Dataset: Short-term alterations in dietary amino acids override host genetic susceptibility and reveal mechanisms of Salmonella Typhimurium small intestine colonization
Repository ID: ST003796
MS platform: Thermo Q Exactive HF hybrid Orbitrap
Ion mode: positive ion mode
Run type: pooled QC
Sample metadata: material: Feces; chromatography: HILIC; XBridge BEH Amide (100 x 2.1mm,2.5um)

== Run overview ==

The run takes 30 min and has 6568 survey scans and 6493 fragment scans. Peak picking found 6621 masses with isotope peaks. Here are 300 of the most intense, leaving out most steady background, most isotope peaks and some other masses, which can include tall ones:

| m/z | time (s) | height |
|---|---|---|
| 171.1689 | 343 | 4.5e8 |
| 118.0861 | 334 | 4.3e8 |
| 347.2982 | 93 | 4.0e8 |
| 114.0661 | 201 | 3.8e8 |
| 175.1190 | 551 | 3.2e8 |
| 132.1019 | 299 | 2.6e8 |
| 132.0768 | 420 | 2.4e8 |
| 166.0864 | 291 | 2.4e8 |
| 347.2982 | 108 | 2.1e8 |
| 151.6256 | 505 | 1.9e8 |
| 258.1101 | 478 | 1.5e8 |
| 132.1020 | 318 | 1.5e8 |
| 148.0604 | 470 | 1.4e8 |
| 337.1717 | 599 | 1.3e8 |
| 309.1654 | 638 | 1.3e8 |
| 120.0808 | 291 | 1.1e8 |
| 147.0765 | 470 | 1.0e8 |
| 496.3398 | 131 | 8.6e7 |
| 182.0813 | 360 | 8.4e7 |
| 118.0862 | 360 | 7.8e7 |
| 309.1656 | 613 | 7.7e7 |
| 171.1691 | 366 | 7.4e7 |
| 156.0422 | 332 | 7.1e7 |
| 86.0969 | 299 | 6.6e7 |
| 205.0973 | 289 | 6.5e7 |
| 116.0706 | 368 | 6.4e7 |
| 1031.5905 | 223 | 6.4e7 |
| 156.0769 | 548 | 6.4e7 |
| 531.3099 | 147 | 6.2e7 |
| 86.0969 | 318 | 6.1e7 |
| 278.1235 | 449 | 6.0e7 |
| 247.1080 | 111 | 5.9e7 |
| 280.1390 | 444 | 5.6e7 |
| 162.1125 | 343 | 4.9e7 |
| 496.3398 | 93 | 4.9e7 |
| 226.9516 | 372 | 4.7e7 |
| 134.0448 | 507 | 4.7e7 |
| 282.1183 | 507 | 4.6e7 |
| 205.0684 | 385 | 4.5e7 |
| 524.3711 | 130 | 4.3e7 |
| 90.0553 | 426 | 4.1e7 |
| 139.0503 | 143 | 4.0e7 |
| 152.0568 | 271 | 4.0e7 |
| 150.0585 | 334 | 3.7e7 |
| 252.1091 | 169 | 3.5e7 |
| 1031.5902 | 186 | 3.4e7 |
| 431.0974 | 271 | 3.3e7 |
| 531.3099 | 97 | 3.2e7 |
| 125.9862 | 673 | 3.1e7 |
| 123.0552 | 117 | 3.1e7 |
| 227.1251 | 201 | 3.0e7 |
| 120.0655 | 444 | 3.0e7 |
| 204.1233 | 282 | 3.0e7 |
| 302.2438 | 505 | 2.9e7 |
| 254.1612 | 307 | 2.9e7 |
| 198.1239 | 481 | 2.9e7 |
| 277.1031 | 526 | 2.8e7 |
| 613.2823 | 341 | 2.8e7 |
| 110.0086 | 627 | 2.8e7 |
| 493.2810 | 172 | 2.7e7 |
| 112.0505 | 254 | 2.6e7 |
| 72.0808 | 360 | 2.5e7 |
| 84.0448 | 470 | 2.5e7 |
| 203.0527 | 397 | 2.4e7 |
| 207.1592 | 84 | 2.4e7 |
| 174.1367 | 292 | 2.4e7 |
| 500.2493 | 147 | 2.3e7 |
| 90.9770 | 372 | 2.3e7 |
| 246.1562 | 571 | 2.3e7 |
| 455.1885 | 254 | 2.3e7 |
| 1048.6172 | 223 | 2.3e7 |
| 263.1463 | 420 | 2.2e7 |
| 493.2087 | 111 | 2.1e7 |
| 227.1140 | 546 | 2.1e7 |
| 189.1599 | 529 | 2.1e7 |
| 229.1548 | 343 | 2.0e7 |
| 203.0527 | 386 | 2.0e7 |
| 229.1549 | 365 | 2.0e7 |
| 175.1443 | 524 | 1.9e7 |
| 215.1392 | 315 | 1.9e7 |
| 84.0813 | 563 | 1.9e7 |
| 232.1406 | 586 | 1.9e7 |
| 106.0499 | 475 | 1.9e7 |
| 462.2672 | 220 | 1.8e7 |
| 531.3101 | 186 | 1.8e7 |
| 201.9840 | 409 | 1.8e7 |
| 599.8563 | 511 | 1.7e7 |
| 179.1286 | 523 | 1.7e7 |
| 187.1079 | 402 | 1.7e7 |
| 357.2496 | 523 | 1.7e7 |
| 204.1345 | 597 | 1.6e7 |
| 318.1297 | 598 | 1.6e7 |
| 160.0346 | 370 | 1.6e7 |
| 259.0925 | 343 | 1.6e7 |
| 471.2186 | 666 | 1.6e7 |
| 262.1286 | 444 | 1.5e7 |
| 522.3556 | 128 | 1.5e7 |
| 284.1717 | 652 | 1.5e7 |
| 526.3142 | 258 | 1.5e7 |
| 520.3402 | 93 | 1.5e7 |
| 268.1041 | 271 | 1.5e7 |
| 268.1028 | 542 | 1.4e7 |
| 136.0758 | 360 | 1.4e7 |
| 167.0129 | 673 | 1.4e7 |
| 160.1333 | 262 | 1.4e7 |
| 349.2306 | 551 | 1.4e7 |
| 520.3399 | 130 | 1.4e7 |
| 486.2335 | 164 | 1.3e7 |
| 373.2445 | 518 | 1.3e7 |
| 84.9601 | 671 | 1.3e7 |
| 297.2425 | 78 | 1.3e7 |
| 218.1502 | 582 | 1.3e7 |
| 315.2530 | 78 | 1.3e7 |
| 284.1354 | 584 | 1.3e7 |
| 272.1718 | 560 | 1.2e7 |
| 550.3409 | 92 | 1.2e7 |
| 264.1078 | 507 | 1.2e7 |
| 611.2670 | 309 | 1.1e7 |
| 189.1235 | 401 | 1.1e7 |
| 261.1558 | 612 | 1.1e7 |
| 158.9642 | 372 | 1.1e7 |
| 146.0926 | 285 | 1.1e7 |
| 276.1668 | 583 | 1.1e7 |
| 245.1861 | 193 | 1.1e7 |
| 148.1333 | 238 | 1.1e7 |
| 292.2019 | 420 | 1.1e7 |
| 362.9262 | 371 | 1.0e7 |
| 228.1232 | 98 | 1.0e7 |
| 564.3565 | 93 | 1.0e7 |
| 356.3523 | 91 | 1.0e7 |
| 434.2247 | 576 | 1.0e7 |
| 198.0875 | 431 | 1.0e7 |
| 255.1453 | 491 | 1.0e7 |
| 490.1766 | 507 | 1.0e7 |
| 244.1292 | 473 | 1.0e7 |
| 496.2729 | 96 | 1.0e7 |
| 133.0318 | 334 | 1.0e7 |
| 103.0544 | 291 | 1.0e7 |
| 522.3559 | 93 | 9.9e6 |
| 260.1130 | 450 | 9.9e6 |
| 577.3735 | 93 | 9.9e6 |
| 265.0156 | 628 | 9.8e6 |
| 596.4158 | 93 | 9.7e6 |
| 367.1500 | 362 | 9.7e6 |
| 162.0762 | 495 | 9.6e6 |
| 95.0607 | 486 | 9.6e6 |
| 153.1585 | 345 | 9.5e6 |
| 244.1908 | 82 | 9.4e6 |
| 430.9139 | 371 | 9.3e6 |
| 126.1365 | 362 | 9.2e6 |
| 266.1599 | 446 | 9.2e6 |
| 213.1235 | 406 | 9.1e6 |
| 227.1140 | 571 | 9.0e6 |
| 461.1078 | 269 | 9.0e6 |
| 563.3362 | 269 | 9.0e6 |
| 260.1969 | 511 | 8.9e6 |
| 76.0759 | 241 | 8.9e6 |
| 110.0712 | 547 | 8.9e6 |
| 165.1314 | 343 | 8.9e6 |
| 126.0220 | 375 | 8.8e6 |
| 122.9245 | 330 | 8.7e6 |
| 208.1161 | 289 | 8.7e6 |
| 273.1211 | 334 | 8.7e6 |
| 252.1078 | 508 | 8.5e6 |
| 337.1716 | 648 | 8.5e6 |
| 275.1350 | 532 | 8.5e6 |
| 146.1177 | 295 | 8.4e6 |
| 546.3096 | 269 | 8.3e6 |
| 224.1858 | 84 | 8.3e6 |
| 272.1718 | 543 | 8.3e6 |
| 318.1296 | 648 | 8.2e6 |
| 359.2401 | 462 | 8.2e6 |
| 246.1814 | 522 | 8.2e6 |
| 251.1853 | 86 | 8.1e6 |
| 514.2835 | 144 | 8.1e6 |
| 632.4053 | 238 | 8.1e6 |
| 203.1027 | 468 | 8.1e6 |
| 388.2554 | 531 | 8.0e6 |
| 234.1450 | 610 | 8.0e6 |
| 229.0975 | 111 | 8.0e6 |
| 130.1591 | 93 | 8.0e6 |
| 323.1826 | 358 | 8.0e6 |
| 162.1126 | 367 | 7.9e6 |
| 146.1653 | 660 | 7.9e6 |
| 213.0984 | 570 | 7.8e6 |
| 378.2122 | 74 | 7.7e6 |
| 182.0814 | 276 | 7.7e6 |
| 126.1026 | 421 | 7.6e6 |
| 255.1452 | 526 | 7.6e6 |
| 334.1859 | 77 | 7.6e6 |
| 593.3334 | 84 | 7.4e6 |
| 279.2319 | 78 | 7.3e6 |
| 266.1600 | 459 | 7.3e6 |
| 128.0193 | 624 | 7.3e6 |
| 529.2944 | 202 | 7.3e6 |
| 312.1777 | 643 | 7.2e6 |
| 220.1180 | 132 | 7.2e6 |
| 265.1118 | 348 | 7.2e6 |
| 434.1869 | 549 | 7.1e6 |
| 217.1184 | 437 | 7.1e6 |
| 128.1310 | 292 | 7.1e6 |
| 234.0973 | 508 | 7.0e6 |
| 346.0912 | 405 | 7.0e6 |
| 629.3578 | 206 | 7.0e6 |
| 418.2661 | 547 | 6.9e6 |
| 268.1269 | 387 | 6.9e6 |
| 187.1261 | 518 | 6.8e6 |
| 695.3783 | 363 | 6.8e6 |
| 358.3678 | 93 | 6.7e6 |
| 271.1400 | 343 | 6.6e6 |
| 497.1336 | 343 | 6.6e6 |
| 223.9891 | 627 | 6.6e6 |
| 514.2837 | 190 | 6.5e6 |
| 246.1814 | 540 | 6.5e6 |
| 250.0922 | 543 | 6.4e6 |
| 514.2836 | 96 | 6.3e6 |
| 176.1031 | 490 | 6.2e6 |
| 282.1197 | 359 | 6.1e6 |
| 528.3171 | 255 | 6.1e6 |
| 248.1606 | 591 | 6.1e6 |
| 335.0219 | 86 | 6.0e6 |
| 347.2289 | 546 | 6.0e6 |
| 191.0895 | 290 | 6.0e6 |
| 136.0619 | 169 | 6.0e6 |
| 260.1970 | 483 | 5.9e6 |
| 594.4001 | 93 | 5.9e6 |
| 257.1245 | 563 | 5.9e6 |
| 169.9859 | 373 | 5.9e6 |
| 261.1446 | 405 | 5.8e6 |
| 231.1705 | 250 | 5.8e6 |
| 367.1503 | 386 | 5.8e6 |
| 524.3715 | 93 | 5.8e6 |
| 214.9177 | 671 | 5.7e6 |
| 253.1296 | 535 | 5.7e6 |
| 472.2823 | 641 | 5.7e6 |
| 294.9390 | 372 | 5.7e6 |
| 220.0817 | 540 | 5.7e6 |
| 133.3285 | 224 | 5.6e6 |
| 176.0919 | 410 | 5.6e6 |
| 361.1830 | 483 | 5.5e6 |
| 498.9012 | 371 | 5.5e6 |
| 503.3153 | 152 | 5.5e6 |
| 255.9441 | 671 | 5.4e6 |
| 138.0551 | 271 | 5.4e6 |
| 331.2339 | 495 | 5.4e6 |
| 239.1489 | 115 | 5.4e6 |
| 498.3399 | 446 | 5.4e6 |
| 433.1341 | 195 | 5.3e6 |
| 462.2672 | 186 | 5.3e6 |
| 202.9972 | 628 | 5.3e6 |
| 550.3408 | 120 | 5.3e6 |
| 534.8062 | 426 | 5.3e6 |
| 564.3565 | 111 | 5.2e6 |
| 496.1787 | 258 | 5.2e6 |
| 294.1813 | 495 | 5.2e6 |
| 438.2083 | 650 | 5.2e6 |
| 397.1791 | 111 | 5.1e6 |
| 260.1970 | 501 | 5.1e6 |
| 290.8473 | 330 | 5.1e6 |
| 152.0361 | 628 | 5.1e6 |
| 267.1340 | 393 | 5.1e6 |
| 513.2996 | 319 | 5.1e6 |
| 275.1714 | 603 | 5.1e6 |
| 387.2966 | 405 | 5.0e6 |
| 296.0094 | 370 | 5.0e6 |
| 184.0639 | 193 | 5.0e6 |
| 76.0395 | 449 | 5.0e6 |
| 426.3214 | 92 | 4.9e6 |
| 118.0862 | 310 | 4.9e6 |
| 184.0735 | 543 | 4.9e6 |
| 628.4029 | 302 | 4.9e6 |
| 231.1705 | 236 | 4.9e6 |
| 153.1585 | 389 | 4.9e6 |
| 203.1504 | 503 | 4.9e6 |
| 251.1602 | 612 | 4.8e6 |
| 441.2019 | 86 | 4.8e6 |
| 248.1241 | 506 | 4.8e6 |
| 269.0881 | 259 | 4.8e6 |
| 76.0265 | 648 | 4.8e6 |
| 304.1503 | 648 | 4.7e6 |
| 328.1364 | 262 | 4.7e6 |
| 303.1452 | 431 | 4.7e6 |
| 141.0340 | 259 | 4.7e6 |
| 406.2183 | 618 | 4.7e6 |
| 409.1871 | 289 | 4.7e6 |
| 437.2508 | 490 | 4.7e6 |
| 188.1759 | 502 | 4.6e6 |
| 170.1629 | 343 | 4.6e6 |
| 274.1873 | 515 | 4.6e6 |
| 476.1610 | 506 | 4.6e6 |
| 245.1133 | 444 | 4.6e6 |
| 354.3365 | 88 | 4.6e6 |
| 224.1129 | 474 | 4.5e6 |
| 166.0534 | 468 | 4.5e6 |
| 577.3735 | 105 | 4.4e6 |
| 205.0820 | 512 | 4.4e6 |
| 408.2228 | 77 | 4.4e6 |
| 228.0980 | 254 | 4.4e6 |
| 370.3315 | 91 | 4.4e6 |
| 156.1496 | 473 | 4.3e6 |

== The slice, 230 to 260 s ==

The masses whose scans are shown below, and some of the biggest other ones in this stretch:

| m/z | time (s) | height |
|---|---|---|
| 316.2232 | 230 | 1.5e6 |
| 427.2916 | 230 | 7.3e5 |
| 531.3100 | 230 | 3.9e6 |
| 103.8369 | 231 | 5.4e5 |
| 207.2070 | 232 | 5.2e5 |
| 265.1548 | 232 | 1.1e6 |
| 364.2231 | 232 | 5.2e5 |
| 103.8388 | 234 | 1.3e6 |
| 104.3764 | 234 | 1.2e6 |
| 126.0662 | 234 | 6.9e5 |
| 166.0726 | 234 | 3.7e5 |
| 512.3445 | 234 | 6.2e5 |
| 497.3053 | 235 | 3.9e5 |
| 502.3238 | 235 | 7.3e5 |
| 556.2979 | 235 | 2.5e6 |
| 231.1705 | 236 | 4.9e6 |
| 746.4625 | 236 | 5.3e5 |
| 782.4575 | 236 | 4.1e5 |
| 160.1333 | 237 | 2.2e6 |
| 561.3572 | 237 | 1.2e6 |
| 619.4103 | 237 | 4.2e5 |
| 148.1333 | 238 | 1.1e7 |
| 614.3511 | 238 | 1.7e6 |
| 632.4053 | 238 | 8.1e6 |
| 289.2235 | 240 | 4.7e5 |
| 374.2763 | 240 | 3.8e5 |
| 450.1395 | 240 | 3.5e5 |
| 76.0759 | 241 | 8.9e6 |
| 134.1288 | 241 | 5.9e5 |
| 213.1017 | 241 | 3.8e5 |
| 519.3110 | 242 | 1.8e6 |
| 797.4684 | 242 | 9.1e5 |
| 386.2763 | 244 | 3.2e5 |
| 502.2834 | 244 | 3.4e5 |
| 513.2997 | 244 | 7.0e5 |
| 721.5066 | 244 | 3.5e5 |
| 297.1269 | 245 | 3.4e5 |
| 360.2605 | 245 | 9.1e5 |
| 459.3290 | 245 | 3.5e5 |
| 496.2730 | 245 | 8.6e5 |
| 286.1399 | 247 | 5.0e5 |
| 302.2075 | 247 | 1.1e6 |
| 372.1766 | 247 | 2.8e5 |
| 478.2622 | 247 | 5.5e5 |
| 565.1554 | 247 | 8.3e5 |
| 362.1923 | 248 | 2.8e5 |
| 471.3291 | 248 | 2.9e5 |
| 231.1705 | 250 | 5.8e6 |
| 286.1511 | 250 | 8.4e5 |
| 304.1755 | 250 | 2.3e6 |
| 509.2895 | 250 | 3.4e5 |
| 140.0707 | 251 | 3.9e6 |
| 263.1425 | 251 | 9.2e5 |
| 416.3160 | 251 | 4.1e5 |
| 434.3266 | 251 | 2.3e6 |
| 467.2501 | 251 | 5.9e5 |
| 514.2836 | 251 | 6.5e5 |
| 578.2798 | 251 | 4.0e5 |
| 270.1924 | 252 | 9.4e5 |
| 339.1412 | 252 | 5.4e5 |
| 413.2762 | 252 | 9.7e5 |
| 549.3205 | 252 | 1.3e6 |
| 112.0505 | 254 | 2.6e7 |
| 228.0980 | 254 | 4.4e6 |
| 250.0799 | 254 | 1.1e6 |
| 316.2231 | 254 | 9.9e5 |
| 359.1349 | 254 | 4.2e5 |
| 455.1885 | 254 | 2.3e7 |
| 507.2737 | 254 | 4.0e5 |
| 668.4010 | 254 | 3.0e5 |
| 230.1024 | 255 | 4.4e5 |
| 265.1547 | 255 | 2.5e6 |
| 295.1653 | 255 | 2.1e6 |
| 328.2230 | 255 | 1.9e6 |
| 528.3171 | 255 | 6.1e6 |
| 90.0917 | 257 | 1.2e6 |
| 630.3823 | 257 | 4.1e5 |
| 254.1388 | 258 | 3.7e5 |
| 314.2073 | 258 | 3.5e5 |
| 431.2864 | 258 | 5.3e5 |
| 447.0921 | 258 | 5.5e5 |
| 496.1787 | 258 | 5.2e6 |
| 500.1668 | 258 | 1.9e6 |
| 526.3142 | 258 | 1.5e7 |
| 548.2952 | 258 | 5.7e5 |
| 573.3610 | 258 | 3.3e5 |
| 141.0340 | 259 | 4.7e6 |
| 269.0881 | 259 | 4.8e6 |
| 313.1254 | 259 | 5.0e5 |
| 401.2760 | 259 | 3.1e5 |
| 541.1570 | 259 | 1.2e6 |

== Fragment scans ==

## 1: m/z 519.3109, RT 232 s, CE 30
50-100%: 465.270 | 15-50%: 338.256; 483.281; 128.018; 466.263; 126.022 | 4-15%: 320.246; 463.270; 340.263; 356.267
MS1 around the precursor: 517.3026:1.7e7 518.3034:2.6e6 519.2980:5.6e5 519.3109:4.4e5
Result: Best ion formula, uncertain: C25H47N2O7S+. This spectrum alone may not be enough to confirm it. The spectrum may be mixed.

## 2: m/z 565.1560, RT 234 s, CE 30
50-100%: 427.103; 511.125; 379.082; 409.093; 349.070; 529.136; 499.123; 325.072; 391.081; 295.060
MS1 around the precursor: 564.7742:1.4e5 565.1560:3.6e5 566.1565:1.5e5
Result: [M+H]+, C26H28O14, O=c1cc(-c2ccc(O)cc2)oc2c(C3OC(CO)C(O)C(O)C3O)c(O)c(C3OCC(O)C(O)C3O)c(O)c12, Isoschaftoside [level 2] Ambiguous: Schaftoside (O=c1cc(-c2ccc(O)cc2)oc2c(C3OCC(O)C(O)C3O)c(O)c(C3OC(CO)C(O)C(O)C3O)c(O)c12) fits too. Belongs to Phenylpropanoids and polyketides / Flavonoids.
Fragment ions:
529.136 C26H25O12+ (loss of 2 H2O)
511.125 C26H23O11+ (loss of 3 H2O)
499.123 C25H23O11+
427.103 C22H19O9+
295.060 C17H11O5+

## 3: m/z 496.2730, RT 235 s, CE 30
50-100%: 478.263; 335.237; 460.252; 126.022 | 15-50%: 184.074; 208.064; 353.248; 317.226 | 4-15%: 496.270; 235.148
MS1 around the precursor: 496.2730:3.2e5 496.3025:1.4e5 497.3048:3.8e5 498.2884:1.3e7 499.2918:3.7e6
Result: The ion is best explained as C26H42NO6S+.
Fragment ions:
496.270 precursor
478.263 C26H40NO5S+ (loss of H2O)
460.252 C26H38NO4S+ (loss of 2 H2O)
353.248 C24H33O2+
335.237 C24H31O+
317.226 C24H29+
235.148 C18H19+
208.064 C7H14NO4S+
126.022 C2H8NO3S+

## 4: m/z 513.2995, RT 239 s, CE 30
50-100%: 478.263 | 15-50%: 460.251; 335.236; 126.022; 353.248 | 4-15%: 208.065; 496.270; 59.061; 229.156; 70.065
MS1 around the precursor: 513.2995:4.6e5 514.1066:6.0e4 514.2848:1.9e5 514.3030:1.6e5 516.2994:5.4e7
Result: Likely formula C26H41NO6S ([M+NH4]+, ion C26H45N2O6S+). Estimated probability 0.96. Likely class: Steroids and steroid derivatives.
Fragment ions:
478.263 C26H40NO5S+ (loss of H2O + NH3)
460.251 C26H38NO4S+ (loss of 2 H2O + NH3)
335.236 C16H35N2O3S+
208.065 C7H14NO4S+
126.022 C2H8NO3S+
70.065 C4H8N+
59.061 C2H7N2+

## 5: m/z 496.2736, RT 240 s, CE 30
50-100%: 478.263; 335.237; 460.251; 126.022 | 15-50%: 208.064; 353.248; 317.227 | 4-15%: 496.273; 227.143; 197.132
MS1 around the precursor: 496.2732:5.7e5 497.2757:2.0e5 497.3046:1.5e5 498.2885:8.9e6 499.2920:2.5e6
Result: The ion is C26H42NO6S+. Estimated probability 1.00. Likely class: Steroids and steroid derivatives.
Fragment ions:
496.273 precursor
478.263 C26H40NO5S+ (loss of H2O)
460.251 C26H38NO4S+ (loss of 2 H2O)
353.248 C24H33O2+
335.237 C24H31O+
317.227 C24H29+
227.143 C16H19O+
208.064 C7H14NO4S+
197.132 C15H17+
126.022 C2H8NO3S+

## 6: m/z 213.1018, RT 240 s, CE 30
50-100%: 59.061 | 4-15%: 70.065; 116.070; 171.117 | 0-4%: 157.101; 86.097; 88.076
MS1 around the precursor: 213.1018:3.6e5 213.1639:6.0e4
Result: Tentative formulas, best first: C5H17N4O3S+ 0.67; C13H13N2O+ 0.09. Top candidate: [M+H]+ of C5H16N4O3S. Under C5H17N4O3S+: peaks explained: 70.065 C4H8N+, 59.061 C2H7N2+.

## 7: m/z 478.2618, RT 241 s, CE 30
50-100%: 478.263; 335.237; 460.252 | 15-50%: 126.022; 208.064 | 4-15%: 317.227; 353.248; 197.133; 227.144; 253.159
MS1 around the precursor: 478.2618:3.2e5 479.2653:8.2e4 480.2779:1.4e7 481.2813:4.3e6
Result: The ion is C26H40NO5S+. Estimated probability 1.00. Likely class: Steroids and steroid derivatives.
Fragment ions:
478.263 precursor
460.252 C26H38NO4S+ (loss of H2O)
353.248 C24H33O2+
335.237 C24H31O+
317.227 C24H29+
253.159 C18H21O+
227.144 C16H19O+
208.064 C7H14NO4S+
197.133 C15H17+
126.022 C2H8NO3S+

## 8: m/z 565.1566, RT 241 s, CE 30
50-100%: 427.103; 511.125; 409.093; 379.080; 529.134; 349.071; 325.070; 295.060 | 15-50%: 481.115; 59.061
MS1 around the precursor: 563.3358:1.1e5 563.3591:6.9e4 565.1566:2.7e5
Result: C26H28O14, seen as [M+H]+. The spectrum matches Isoschaftoside, O=c1cc(-c2ccc(O)cc2)oc2c(C3OC(CO)C(O)C(O)C3O)c(O)c(C3OCC(O)C(O)C3O)c(O)c12 (MSI level 2). Class: Phenylpropanoids and polyketides > Flavonoids.
Fragment ions:
529.134 C26H25O12+ (loss of 2 H2O)
511.125 C26H23O11+ (loss of 3 H2O)
427.103 C22H19O9+
325.070 C18H13O6+
295.060 C17H11O5+

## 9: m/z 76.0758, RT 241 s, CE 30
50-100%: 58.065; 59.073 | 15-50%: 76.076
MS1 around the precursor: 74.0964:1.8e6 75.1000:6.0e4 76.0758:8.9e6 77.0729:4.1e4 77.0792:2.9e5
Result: [M+H]+ of C3H9NO, probably Trimethylamine N-oxide, C[N+](C)(C)[O-]. Estimated probability 0.77. Likely class: Organonitrogen compounds.
Possible structures for C3H9NO [M+H]+ (probability):
Trimethylamine N-oxide, C[N+](C)(C)[O-], p=77%
not listed, p=23%
Fragment ions:
76.076 precursor
58.065 C3H8N+ (loss of H2O)

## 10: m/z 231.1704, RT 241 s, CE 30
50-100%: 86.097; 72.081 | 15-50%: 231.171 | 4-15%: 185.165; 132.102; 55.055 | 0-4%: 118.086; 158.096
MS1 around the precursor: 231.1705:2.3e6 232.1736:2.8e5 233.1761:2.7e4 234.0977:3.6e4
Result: The ion is C11H23N2O3+. Estimated probability 1.00. Likely class: Carboxylic acids and derivatives.
Fragment ions:
231.171 precursor
185.165 C10H21N2O+ (loss of CH2O2)
132.102 C6H14NO2+ (loss of C5H9NO)
86.097 C5H12N+
72.081 C4H10N+
55.055 C4H7+

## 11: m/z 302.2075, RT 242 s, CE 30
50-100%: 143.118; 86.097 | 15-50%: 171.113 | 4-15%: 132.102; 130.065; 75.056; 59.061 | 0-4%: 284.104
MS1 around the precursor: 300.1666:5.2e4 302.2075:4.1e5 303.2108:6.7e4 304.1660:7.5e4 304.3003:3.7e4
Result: Likely formula C14H27N3O4 ([M+H]+, ion C14H28N3O4+). Estimated probability 0.98.
Possible structures for C14H27N3O4 [M+H]+ (probability):
Gly-Ile-Ile, CCC(C)C(NC(=O)C(NC(=O)CN)C(C)CC)C(=O)O, p=17%
Gly-Leu-Ile, CCC(C)C(NC(=O)C(CC(C)C)NC(=O)CN)C(=O)O, p=5%
Gly-Ile-Leu, CCC(C)C(NC(=O)CN)C(=O)NC(CC(C)C)C(=O)O, p=4%
not listed, p=74%
Fragment ions:
171.113 C8H15N2O2+
143.118 C7H15N2O+
132.102 C6H14NO2+
130.065 C9H8N+
86.097 C5H12N+
75.056 C2H7N2O+
59.061 C2H7N2+

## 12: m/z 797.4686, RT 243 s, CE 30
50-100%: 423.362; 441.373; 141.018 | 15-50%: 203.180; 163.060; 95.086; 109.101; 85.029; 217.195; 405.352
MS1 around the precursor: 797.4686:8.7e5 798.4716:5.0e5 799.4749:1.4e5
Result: [M+H]+ of C42H68O14; a weak lead is Soyasaponin III, CC1(C)CC(O)C2(C)CCC3(C)C(=CCC4C5(C)CCC(OC6OC(C(=O)O)C(O)C(O)C6OC6OC(CO)C(O)C(O)C6O)C(C)(CO)C5CCC43C)C2C1 or something close to it. Estimated probability 0.52.
Possible structures for C42H68O14 [M+H]+ (probability):
Soyasaponin III, CC1(C)CC(O)C2(C)CCC3(C)C(=CCC4C5(C)CCC(OC6OC(C(=O)O)C(O)C(O)C6OC6OC(CO)C(O)C(O)C6O)C(C)(CO)C5CCC43C)C2C1, p=29%
not listed, p=71%
Fragment ions:
441.373 C30H49O2+
423.362 C30H47O+
405.352 C30H45+
217.195 C16H25+
203.180 C15H23+
163.060 C6H11O5+
141.018 C6H5O4+
109.101 C8H13+
95.086 C7H11+
85.029 C4H5O2+

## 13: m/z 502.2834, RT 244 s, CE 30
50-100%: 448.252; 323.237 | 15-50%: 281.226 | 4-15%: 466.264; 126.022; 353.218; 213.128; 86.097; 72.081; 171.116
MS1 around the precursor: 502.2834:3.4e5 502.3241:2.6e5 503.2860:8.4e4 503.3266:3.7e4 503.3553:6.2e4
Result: C25H43NO7S, [M+H]+: CC(CC(=O)NCCS(=O)(=O)O)C1CCC2C3C(O)CC4CC(O)CCC4(C)C3CC(O)C12C or an isomer (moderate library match).
Fragment ions:
448.252 C25H38NO4S+ (loss of 3 H2O)
323.237 C23H31O+
213.128 C15H17O+
171.116 C13H15+
126.022 C2H8NO3S+

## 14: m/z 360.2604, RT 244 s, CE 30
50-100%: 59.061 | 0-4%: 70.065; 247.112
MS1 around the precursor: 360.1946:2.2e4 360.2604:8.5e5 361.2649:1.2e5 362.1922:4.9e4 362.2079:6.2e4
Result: Tentative formulas, best first: C16H34N5O4+ 0.78. Top candidate: [M+H]+ of C16H33N5O4. Low-mass fragments fit 59.061 C2H7N2+.

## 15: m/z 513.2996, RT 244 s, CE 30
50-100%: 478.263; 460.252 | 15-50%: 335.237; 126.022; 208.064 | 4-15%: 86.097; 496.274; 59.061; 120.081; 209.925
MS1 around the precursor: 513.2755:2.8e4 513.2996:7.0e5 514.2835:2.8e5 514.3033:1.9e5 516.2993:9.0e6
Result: Likely formula C26H41NO6S ([M+NH4]+, ion C26H45N2O6S+). Estimated probability 0.95. Likely class: Steroids and steroid derivatives.
Fragment ions:
496.274 C26H42NO6S+ (loss of NH3)
478.263 C26H40NO5S+ (loss of H2O + NH3)
460.252 C26H38NO4S+ (loss of 2 H2O + NH3)
208.064 C7H14NO4S+
126.022 C2H8NO3S+
120.081 C8H10N+
86.097 C5H12N+
59.061 C2H7N2+

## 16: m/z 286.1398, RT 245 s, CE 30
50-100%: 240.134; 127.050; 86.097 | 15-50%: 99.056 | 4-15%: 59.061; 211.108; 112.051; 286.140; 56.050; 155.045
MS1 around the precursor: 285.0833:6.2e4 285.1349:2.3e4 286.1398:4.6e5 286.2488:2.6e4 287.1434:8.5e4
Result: Best ion formula, uncertain: C12H20N3O5+. Estimated probability 0.78.
Fragment ions:
286.140 precursor
240.134 C11H18N3O3+ (loss of CH2O2)
211.108 C10H15N2O3+ (loss of C2H5NO2)
155.045 C6H7N2O3+
127.050 C5H7N2O2+
112.051 C4H6N3O+
99.056 C4H7N2O+
86.097 C5H12N+
59.061 C2H7N2+
56.050 C3H6N+

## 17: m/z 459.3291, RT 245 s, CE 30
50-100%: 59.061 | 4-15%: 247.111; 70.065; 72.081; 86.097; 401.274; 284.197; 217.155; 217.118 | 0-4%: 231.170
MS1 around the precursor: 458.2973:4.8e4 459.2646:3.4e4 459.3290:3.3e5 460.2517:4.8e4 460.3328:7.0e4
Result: Level 4: C21H42N6O5 | [M+H]+.
Fragment ions:
284.197 C14H26N3O3+
217.155 C10H21N2O3+
217.118 C9H17N2O4+
86.097 C5H12N+
72.081 C4H10N+
70.065 C4H8N+
59.061 C2H7N2+

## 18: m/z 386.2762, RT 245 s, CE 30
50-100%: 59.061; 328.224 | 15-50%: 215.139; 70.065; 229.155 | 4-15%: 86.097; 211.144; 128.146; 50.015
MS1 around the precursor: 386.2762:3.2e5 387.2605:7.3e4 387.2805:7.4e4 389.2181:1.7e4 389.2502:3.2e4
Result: Tentative formulas, best first: C18H36N5O4+ 0.79. Top candidate: [M+H]+ of C18H35N5O4. Under C18H36N5O4+: fragment formulas: 328.224 C16H30N3O4+, 229.155 C11H21N2O3+, 215.139 C10H19N2O3+, 211.144 C11H19N2O2+, 86.097 C5H12N+, 70.065 C4H8N+, 59.061 C2H7N2+.

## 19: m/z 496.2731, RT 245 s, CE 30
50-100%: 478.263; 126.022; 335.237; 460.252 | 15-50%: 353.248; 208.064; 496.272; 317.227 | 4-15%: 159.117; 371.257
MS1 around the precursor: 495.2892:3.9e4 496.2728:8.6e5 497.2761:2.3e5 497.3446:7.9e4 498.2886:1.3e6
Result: The ion is C26H42NO6S+. Estimated probability 1.00. Likely class: Steroids and steroid derivatives.
Fragment ions:
496.272 precursor
478.263 C26H40NO5S+ (loss of H2O)
460.252 C26H38NO4S+ (loss of 2 H2O)
353.248 C24H33O2+
335.237 C24H31O+
317.227 C24H29+
208.064 C7H14NO4S+
159.117 C12H15+
126.022 C2H8NO3S+

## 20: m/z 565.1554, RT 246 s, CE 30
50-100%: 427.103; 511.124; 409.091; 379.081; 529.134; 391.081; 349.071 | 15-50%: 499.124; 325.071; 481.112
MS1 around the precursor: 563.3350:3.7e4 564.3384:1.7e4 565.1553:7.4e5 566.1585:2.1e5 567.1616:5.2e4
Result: [M+H]+, C26H28O14, O=c1cc(-c2ccc(O)cc2)oc2c(C3OC(CO)C(O)C(O)C3O)c(O)c(C3OCC(O)C(O)C3O)c(O)c12, Isoschaftoside [level 2] The isomer Schaftoside (O=c1cc(-c2ccc(O)cc2)oc2c(C3OCC(O)C(O)C3O)c(O)c(C3OC(CO)C(O)C(O)C3O)c(O)c12) fits about as well. Belongs to Phenylpropanoids and polyketides / Flavonoids.
Fragment ions:
529.134 C26H25O12+ (loss of 2 H2O)
511.124 C26H23O11+ (loss of 3 H2O)
499.124 C25H23O11+
481.112 C25H21O10+
427.103 C22H19O9+
325.071 C18H13O6+

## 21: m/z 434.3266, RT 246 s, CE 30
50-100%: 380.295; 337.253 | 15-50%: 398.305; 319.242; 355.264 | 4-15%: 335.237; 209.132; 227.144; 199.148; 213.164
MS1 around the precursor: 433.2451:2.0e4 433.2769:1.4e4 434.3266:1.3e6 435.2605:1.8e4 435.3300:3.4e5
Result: The ion is C26H44NO4+. Estimated probability 0.93. Likely class: Steroids and steroid derivatives.
Fragment ions:
398.305 C26H40NO2+ (loss of 2 H2O)
380.295 C26H38NO+ (loss of 3 H2O)
355.264 C24H35O2+
337.253 C24H33O+
335.237 C24H31O+
319.242 C24H31+
227.144 C16H19O+
213.164 C16H21+
209.132 C16H17+
199.148 C15H19+

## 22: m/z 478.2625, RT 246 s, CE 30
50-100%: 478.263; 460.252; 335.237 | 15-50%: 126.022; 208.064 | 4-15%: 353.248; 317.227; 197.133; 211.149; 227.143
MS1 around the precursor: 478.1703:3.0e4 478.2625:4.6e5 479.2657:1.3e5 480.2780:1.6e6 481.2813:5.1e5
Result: The ion is C26H40NO5S+. Estimated probability 1.00. Likely class: Steroids and steroid derivatives.
Fragment ions:
478.263 precursor
460.252 C26H38NO4S+ (loss of H2O)
353.248 C24H33O2+
335.237 C24H31O+
317.227 C24H29+
227.143 C16H19O+
211.149 C16H19+
208.064 C7H14NO4S+
197.133 C15H17+
126.022 C2H8NO3S+

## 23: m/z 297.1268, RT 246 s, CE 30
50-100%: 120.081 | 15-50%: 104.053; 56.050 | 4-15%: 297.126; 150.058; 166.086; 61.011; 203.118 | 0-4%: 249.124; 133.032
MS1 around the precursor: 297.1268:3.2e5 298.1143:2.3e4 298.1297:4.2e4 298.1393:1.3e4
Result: Tentative: H-Phe-Met-OH (C14H20N2O3S, [M+H]+), CSCCC(NC(=O)C(N)Cc1ccccc1)C(=O)O, or a close isomer. Belongs to Carboxylic acids and derivatives.
Fragment ions:
297.126 precursor
249.124 C13H17N2O3+ (loss of CH4S)
203.118 C12H15N2O+ (loss of C2H6O2S)
150.058 C5H12NO2S+
133.032 C5H9O2S+
120.081 C8H10N+
104.053 C4H10NS+
56.050 C3H6N+

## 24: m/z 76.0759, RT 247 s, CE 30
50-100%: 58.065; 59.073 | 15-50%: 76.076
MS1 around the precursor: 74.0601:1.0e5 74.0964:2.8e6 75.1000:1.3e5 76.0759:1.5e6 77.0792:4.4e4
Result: [M+H]+ of C3H9NO, probably Trimethylamine N-oxide, C[N+](C)(C)[O-]. Estimated probability 0.90. Likely class: Organonitrogen compounds.
Possible structures for C3H9NO [M+H]+ (probability):
Trimethylamine N-oxide, C[N+](C)(C)[O-], p=90%
not listed, p=10%
Fragment ions:
76.076 precursor
58.065 C3H8N+ (loss of H2O)

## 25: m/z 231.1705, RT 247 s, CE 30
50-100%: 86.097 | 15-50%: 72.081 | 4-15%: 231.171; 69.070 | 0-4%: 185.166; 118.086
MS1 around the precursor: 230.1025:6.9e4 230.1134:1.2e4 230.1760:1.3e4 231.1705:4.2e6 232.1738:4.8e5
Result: [M+H]+ of C11H22N2O3; a weak lead is H-Ile-Val-OH, CCC(C)C(N)C(=O)NC(C(=O)O)C(C)C or something close to it. Estimated probability 0.52. Likely class: Carboxylic acids and derivatives.
Fragment ions:
231.171 precursor
86.097 C5H12N+
72.081 C4H10N+
69.070 C5H9+

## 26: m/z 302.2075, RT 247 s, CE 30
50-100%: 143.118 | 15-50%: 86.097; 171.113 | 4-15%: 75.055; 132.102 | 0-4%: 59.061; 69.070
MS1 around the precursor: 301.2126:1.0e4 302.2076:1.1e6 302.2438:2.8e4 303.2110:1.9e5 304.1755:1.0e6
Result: Likely formula C14H27N3O4 ([M+H]+, ion C14H28N3O4+). Estimated probability 0.99.
Possible structures for C14H27N3O4 [M+H]+ (probability):
Gly-Ile-Ile, CCC(C)C(NC(=O)C(NC(=O)CN)C(C)CC)C(=O)O, p=17%
Gly-Leu-Ile, CCC(C)C(NC(=O)C(CC(C)C)NC(=O)CN)C(=O)O, p=5%
Gly-Ile-Leu, CCC(C)C(NC(=O)CN)C(=O)NC(CC(C)C)C(=O)O, p=4%
not listed, p=74%
Fragment ions:
171.113 C8H15N2O2+
143.118 C7H15N2O+
132.102 C6H14NO2+
86.097 C5H12N+
75.055 C2H7N2O+

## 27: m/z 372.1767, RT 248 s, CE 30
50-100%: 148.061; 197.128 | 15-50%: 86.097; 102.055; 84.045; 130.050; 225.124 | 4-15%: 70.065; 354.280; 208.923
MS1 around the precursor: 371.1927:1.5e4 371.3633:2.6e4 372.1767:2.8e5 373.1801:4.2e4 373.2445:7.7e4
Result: Likely formula C16H25N3O7 ([M+H]+, ion C16H26N3O7+). Estimated probability 0.93. Likely class: Polypeptides.
Possible structures (probability):
CC(C)CC(NC(=O)C1CCC(=O)N1)C(=O)NC(CCC(=O)O)C(=O)O as [M+H]+ (in silico), p=15%
Glu-Leu-Glu, CC(C)CC(NC(=O)C(N)CCC(=O)O)C(=O)NC(CCC(=O)O)C(=O)O as [M+H-H2O]+, p=10%
not listed, p=75%
Fragment ions:
225.124 C11H17N2O3+
197.128 C10H17N2O2+
148.061 C5H10NO4+
130.050 C5H8NO3+
102.055 C4H8NO2+
86.097 C5H12N+
84.045 C4H6NO+
70.065 C4H8N+

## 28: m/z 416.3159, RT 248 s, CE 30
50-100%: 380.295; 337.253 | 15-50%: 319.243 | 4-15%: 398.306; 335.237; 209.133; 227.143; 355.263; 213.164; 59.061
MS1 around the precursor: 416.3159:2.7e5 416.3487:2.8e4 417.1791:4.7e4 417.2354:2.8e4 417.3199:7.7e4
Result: [M+H-2H2O]+ of C26H45NO5, probably CC(CCC(=O)OCCN)C1CCC2C3C(O)CC4CC(O)CCC4(C)C3CC(O)C12C. Estimated probability 0.72. Likely class: Steroids and steroid derivatives.
Possible structures for C26H45NO5 [M+H-2H2O]+ (probability):
CC(CCC(=O)OCCN)C1CCC2C3C(O)CC4CC(O)CCC4(C)C3CC(O)C12C, p=72%
not listed, p=28%
Fragment ions:
398.306 C26H40NO2+ (loss of H2O)
380.295 C26H38NO+ (loss of 2 H2O)
355.263 C24H35O2+ (loss of C2H7NO)
337.253 C24H33O+
335.237 C24H31O+
319.243 C24H31+
227.143 C16H19O+
213.164 C16H21+
209.133 C16H17+

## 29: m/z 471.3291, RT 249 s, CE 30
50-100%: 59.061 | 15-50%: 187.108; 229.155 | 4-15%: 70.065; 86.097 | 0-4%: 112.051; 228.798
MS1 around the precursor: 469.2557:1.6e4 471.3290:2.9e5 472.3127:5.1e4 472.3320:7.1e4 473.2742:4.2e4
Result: Tentative formulas, best first: C22H43N6O5+ 0.34. Low-mass fragments fit 70.065 C4H8N+, 59.061 C2H7N2+.

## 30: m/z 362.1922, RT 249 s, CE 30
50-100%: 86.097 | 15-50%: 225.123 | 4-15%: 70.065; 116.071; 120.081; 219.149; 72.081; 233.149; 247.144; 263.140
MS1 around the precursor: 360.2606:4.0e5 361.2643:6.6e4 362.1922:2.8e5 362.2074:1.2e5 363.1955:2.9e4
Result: Best ion formula, uncertain: C15H28N3O7+. Estimated probability 0.74.
Possible structures for C15H27N3O7 [M+H]+ (probability):
Leu-Glu-Thr, CC(C)CC(N)C(=O)NC(CCC(=O)O)C(=O)NC(C(=O)O)C(C)O, p=10%
Ile-Glu-Thr, CCC(C)C(N)C(=O)NC(CCC(=O)O)C(=O)NC(C(=O)O)C(C)O, p=8%
not listed, p=82%
Fragment ions:
263.140 C14H19N2O3+
247.144 C14H19N2O2+
233.149 C10H21N2O4+
225.123 C11H17N2O3+
219.149 C13H19N2O+
120.081 C8H10N+
116.071 C5H10NO2+
86.097 C5H12N+
72.081 C4H10N+
70.065 C4H8N+

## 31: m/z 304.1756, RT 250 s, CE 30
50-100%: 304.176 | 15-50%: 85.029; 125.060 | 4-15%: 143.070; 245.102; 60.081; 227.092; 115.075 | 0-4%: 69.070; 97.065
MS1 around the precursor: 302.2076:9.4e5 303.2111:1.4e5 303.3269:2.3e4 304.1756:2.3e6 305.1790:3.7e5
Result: CAR 7:1;O2, C14H25NO6, [M+H]+; acylcarnitine by its class-specific fragments.
Fragment ions:
304.176 precursor
245.102 C11H17O6+ (loss of C3H9N)
227.092 C11H15O5+
143.070 C7H11O3+
125.060 C7H9O2+
115.075 C6H11O2+
97.065 C6H9O+
85.029 C4H5O2+
69.070 C5H9+
60.081 C3H10N+

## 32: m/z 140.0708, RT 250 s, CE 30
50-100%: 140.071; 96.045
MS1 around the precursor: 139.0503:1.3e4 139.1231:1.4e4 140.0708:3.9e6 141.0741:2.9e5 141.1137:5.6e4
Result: The ion is C7H10NO2+. A better scan would help confirm this. Estimated probability 0.98.
Fragment ions:
140.071 precursor
96.045 C5H6NO+ (loss of C2H4O)

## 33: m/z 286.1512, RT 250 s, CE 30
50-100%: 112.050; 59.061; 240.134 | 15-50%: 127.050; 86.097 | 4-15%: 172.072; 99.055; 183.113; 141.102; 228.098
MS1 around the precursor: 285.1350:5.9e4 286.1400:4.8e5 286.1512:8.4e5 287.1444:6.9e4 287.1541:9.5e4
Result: Best ion formula, uncertain: C11H20N5O4+. Estimated probability 0.84.
Fragment ions:
228.098 C9H14N3O4+ (loss of C2H6N2)
183.113 C9H15N2O2+
172.072 C6H10N3O3+
141.102 C7H13N2O+
127.050 C5H7N2O2+
112.050 C4H6N3O+
99.055 C4H7N2O+
86.097 C5H12N+
59.061 C2H7N2+

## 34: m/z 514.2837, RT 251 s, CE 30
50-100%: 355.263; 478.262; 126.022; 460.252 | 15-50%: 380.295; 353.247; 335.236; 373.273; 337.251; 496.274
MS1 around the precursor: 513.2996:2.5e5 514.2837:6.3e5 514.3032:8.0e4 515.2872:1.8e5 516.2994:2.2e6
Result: Likely formula C26H43NO7S ([M+H]+, ion C26H44NO7S+). Estimated probability 0.80. Likely class: Steroids and steroid derivatives.
Possible structures for C26H43NO7S [M+H]+ (probability):
7-oxo-taurodeoxycholate, CC(CCC(=O)NCCS(=O)(=O)O)C1CCC2C3C(=O)CC4CC(O)CCC4(C)C3CC(O)C12C, p=6%
CC(CCC(=O)NCCS(=O)(=O)O)C1CCC2C3C(=O)C(O)C4CC(O)CCC4(C)C3CCC12C (in silico), p=5%
not listed, p=89%
Fragment ions:
496.274 C26H42NO6S+ (loss of H2O)
478.262 C26H40NO5S+ (loss of 2 H2O)
460.252 C26H38NO4S+ (loss of 3 H2O)
373.273 C24H37O3+
355.263 C24H35O2+
353.247 C24H33O2+
335.236 C24H31O+
126.022 C2H8NO3S+

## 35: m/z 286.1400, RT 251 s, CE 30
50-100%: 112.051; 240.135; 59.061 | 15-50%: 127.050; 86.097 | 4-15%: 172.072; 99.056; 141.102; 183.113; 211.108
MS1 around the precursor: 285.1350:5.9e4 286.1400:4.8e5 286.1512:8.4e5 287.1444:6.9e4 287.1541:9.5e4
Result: The ion is C12H20N3O5+. Estimated probability 0.98. Likely class: Carboxylic acids and derivatives.
Fragment ions:
240.135 C11H18N3O3+ (loss of CH2O2)
211.108 C10H15N2O3+ (loss of C2H5NO2)
183.113 C9H15N2O2+
172.072 C6H10N3O3+
141.102 C7H13N2O+
127.050 C5H7N2O2+
112.051 C4H6N3O+
99.056 C4H7N2O+
86.097 C5H12N+
59.061 C2H7N2+

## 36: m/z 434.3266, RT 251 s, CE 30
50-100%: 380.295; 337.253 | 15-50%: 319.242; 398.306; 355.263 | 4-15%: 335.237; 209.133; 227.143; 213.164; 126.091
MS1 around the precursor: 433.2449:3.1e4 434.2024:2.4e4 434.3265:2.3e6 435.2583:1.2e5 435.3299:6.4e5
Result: Comes out with scan 28, and together they fit one molecule, C26H45NO5, as [M+H-2H2O]+ there and [M+H-H2O]+ here. The ion is then C26H44NO4+.
Fragment ions:
398.306 C26H40NO2+ (loss of 2 H2O)
380.295 C26H38NO+ (loss of 3 H2O)
355.263 C24H35O2+
337.253 C24H33O+
335.237 C24H31O+
319.242 C24H31+
227.143 C16H19O+
213.164 C16H21+
209.133 C16H17+
126.091 C7H12NO+

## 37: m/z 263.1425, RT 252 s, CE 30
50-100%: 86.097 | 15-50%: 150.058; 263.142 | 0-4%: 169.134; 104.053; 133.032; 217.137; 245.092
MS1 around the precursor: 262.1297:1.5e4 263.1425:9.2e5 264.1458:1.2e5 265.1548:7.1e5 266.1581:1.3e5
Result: Likely formula C11H22N2O3S ([M+H]+, ion C11H23N2O3S+). Estimated probability 0.93. Likely class: Carboxylic acids and derivatives.
Possible structures for C11H22N2O3S [M+H]+ (probability):
Leu-met, CSCCC(NC(=O)C(N)CC(C)C)C(=O)O, p=17%
H-Ile-Met-OH, CCC(C)C(N)C(=O)NC(CCSC)C(=O)O, p=7%
not listed, p=76%
Fragment ions:
263.142 precursor
150.058 C5H12NO2S+
86.097 C5H12N+

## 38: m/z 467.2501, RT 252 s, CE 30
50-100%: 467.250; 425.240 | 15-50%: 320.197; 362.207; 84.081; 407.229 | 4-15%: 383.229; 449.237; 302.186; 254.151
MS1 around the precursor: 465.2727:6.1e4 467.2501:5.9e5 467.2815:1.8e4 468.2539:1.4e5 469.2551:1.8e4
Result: Likely formula C22H34N4O7 ([M+H]+, ion C22H35N4O7+). Estimated probability 0.77. Likely class: Carboxylic acids and derivatives.
Fragment ions:
467.250 precursor
425.240 C20H33N4O6+ (loss of C2H2O)
407.229 C20H31N4O5+ (loss of C2H4O2)
383.229 C18H31N4O5+ (loss of C4H4O2)
362.207 C19H28N3O4+
320.197 C17H26N3O3+
302.186 C17H24N3O2+
84.081 C5H10N+

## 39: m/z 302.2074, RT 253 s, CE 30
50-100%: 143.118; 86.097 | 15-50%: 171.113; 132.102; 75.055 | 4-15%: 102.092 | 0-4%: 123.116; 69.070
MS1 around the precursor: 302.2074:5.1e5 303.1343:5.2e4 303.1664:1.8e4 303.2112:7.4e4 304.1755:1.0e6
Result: Likely formula C14H27N3O4 ([M+H]+, ion C14H28N3O4+). Estimated probability 0.98.
Possible structures for C14H27N3O4 [M+H]+ (probability):
Gly-Ile-Ile, CCC(C)C(NC(=O)C(NC(=O)CN)C(C)CC)C(=O)O, p=17%
Gly-Leu-Ile, CCC(C)C(NC(=O)C(CC(C)C)NC(=O)CN)C(=O)O, p=5%
Gly-Ile-Leu, CCC(C)C(NC(=O)CN)C(=O)NC(CC(C)C)C(=O)O, p=4%
not listed, p=74%
Fragment ions:
171.113 C8H15N2O2+
143.118 C7H15N2O+
132.102 C6H14NO2+
102.092 C5H12NO+
86.097 C5H12N+
75.055 C2H7N2O+

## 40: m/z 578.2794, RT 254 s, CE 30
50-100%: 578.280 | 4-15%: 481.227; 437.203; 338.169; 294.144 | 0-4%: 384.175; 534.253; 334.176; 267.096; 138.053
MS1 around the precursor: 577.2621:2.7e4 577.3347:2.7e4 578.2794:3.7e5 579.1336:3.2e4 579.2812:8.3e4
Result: Likely formula C25H41N5O9 ([M+Na]+, ion C25H41N5NaO9+). Estimated probability 0.91.
Fragment ions:
578.280 precursor
534.253 C23H37N5NaO8+ (loss of C2H4O)
481.227 C20H34N4NaO8+ (loss of C5H7NO)
437.203 C20H29N4O7+
338.169 C14H25N3NaO5+
334.176 C17H24N3O4+
294.144 C12H21N3NaO4+
267.096 C10H16N2NaO5+
138.053 C5H9NNaO2+

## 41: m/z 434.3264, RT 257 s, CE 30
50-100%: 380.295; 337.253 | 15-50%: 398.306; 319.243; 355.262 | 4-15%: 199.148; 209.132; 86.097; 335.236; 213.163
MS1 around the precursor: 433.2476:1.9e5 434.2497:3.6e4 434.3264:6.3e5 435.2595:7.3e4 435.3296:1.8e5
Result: Comes out with scan 28, and the two masses fit one molecule, C26H45NO5, as [M+H-2H2O]+ there and [M+H-H2O]+ here. That would make the ion C26H44NO4+.
Fragment ions:
398.306 C26H40NO2+ (loss of 2 H2O)
380.295 C26H38NO+ (loss of 3 H2O)
337.253 C24H33O+
335.236 C24H31O+
319.243 C24H31+
209.132 C16H17+
199.148 C15H19+
86.097 C5H12N+

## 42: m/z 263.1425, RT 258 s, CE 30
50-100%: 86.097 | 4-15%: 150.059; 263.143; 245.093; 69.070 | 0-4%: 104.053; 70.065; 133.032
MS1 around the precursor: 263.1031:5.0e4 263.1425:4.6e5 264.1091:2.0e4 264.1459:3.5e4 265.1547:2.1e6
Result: Likely formula C11H22N2O3S ([M+H]+, ion C11H23N2O3S+). Estimated probability 0.92. Likely class: Carboxylic acids and derivatives.
Possible structures for C11H22N2O3S [M+H]+ (probability):
Leu-met, CSCCC(NC(=O)C(N)CC(C)C)C(=O)O, p=17%
H-Ile-Met-OH, CCC(C)C(N)C(=O)NC(CCSC)C(=O)O, p=7%
not listed, p=76%
Fragment ions:
263.143 precursor
150.059 C5H12NO2S+
86.097 C5H12N+
69.070 C5H9+

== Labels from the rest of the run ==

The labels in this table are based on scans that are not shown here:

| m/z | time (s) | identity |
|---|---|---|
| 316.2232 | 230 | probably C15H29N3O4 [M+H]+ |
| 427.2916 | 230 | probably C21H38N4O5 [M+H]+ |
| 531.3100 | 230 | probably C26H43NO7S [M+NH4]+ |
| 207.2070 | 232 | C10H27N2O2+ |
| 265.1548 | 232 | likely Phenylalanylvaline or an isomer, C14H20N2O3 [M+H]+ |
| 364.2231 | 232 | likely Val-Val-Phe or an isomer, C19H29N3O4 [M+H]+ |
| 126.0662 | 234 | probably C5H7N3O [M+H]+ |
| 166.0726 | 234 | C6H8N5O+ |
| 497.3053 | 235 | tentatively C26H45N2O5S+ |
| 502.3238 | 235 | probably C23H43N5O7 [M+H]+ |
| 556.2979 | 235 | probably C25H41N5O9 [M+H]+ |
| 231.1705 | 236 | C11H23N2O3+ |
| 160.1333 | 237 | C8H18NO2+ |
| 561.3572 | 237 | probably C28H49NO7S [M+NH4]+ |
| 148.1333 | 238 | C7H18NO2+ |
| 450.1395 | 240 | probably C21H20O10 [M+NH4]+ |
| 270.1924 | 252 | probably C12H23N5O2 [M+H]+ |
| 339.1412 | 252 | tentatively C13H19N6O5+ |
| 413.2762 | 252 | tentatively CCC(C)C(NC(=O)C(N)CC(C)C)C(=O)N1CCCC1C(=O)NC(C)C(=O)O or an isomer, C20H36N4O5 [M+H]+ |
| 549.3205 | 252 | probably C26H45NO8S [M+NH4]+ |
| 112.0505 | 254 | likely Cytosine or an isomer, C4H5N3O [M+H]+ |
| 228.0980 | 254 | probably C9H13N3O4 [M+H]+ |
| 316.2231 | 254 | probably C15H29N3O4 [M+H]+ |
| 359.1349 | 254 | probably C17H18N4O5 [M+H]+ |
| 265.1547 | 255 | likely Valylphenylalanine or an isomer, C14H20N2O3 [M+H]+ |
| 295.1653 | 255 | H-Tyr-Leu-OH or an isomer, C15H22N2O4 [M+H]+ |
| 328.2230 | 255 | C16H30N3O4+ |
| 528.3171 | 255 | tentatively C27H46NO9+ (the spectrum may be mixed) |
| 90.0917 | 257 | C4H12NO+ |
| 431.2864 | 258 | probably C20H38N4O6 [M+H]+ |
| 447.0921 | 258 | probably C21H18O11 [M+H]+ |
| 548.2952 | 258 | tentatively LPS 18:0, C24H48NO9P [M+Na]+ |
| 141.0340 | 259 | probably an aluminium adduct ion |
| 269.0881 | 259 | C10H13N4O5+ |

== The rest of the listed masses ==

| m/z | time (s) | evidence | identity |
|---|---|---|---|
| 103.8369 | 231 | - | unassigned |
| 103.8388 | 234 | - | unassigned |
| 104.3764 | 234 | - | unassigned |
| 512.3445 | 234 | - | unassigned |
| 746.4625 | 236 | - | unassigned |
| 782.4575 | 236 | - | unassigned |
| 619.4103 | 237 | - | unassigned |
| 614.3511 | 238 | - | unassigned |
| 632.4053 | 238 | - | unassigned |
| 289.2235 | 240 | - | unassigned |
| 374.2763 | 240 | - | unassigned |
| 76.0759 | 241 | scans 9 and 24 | likely Trimethylamine N-oxide, C3H9NO [M+H]+ |
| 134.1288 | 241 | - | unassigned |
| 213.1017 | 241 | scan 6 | unassigned |
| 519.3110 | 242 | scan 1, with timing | probably [M+NH4]+ of the molecule that gives 502.2834 (C25H43NO7S) |
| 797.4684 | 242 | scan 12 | tentatively Soyasaponin III or an isomer, C42H68O14 [M+H]+ |
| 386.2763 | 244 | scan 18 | unassigned |
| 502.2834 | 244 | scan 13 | tentatively CC(CC(=O)NCCS(=O)(=O)O)C1CCC2C3C(O)CC4CC(O)CCC4(C)C3CC(O)C12C or an isomer, C25H43NO7S [M+H]+ |
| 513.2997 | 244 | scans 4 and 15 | probably C26H41NO6S [M+NH4]+ |
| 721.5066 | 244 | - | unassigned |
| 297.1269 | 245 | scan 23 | tentatively H-Phe-Met-OH or an isomer, C14H20N2O3S [M+H]+ |
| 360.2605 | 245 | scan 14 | unassigned |
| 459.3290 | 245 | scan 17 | probably C21H42N6O5 [M+H]+ |
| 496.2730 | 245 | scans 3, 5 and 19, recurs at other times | C26H42NO6S+ (perhaps background, or a peak's tail) |
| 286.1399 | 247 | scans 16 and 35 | tentatively C12H20N3O5+ |
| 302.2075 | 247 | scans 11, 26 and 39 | probably C14H27N3O4 [M+H]+ |
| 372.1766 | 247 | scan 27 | probably C16H25N3O7 [M+H]+ |
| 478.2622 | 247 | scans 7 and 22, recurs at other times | C26H40NO5S+ (perhaps background, or a peak's tail) |
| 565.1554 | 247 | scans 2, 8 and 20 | putatively Isoschaftoside or an isomer, C26H28O14 [M+H]+ |
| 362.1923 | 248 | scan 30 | tentatively C15H28N3O7+ |
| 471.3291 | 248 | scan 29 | unassigned |
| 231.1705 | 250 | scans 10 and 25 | tentatively H-Ile-Val-OH or an isomer, C11H22N2O3 [M+H]+ |
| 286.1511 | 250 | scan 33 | tentatively C11H20N5O4+ |
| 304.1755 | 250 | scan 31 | CAR 7:1;O2, C14H25NO6 [M+H]+ |
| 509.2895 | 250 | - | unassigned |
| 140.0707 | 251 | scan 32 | probably C7H10NO2+ |
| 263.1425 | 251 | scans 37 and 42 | probably C11H22N2O3S [M+H]+ |
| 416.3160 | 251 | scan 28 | likely CC(CCC(=O)OCCN)C1CCC2C3C(O)CC4CC(O)CCC4(C)C3CC(O)C12C, C26H45NO5 [M+H-2H2O]+ |
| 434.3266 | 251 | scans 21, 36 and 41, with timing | probably [M+H-H2O]+ of the molecule that gives 416.3160 (C26H45NO5) |
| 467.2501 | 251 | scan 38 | probably C22H34N4O7 [M+H]+ |
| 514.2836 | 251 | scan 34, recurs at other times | probably C26H43NO7S [M+H]+ (perhaps background, or a peak's tail) |
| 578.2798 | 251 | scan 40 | probably C25H41N5O9 [M+Na]+ |
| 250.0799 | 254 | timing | probably [M+Na]+ of the molecule that gives 228.0980 (C9H13N3O4) |
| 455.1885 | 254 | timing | probably [2M+H]+ of the molecule that gives 228.0980 (C9H13N3O4) |
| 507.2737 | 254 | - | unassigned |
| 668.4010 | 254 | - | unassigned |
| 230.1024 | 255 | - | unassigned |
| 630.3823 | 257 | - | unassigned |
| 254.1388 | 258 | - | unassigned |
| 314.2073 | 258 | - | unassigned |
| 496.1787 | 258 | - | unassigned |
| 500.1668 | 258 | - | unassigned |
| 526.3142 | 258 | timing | probably [M+H]+ of the molecule that gives 548.2952 (tentatively LPS 18:0) |
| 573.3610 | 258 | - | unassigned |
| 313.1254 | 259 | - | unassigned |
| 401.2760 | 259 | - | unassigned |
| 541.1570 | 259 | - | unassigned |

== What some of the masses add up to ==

- At 244 s, 2 masses probably come from one molecule, tentatively CC(CC(=O)NCCS(=O)(=O)O)C1CCC2C3C(O)CC4CC(O)CCC4(C)C3CC(O)C12C or an isomer (C25H43NO7S): 502.2834 [M+H]+ and 519.3110 [M+NH4]+.
- At 251 s, 2 masses probably come from one molecule, likely CC(CCC(=O)OCCN)C1CCC2C3C(O)CC4CC(O)CCC4(C)C3CC(O)C12C (C26H45NO5): 416.3160 [M+H-2H2O]+ and 434.3266 [M+H-H2O]+.
- At 254 s, 3 masses probably come from one molecule, C9H13N3O4: 228.0980 [M+H]+, 250.0799 [M+Na]+ and 455.1885 [2M+H]+.
- At 258 s, 2 masses probably come from one molecule, tentatively LPS 18:0 (C24H48NO9P): 548.2952 [M+Na]+ and 526.3142 [M+H]+.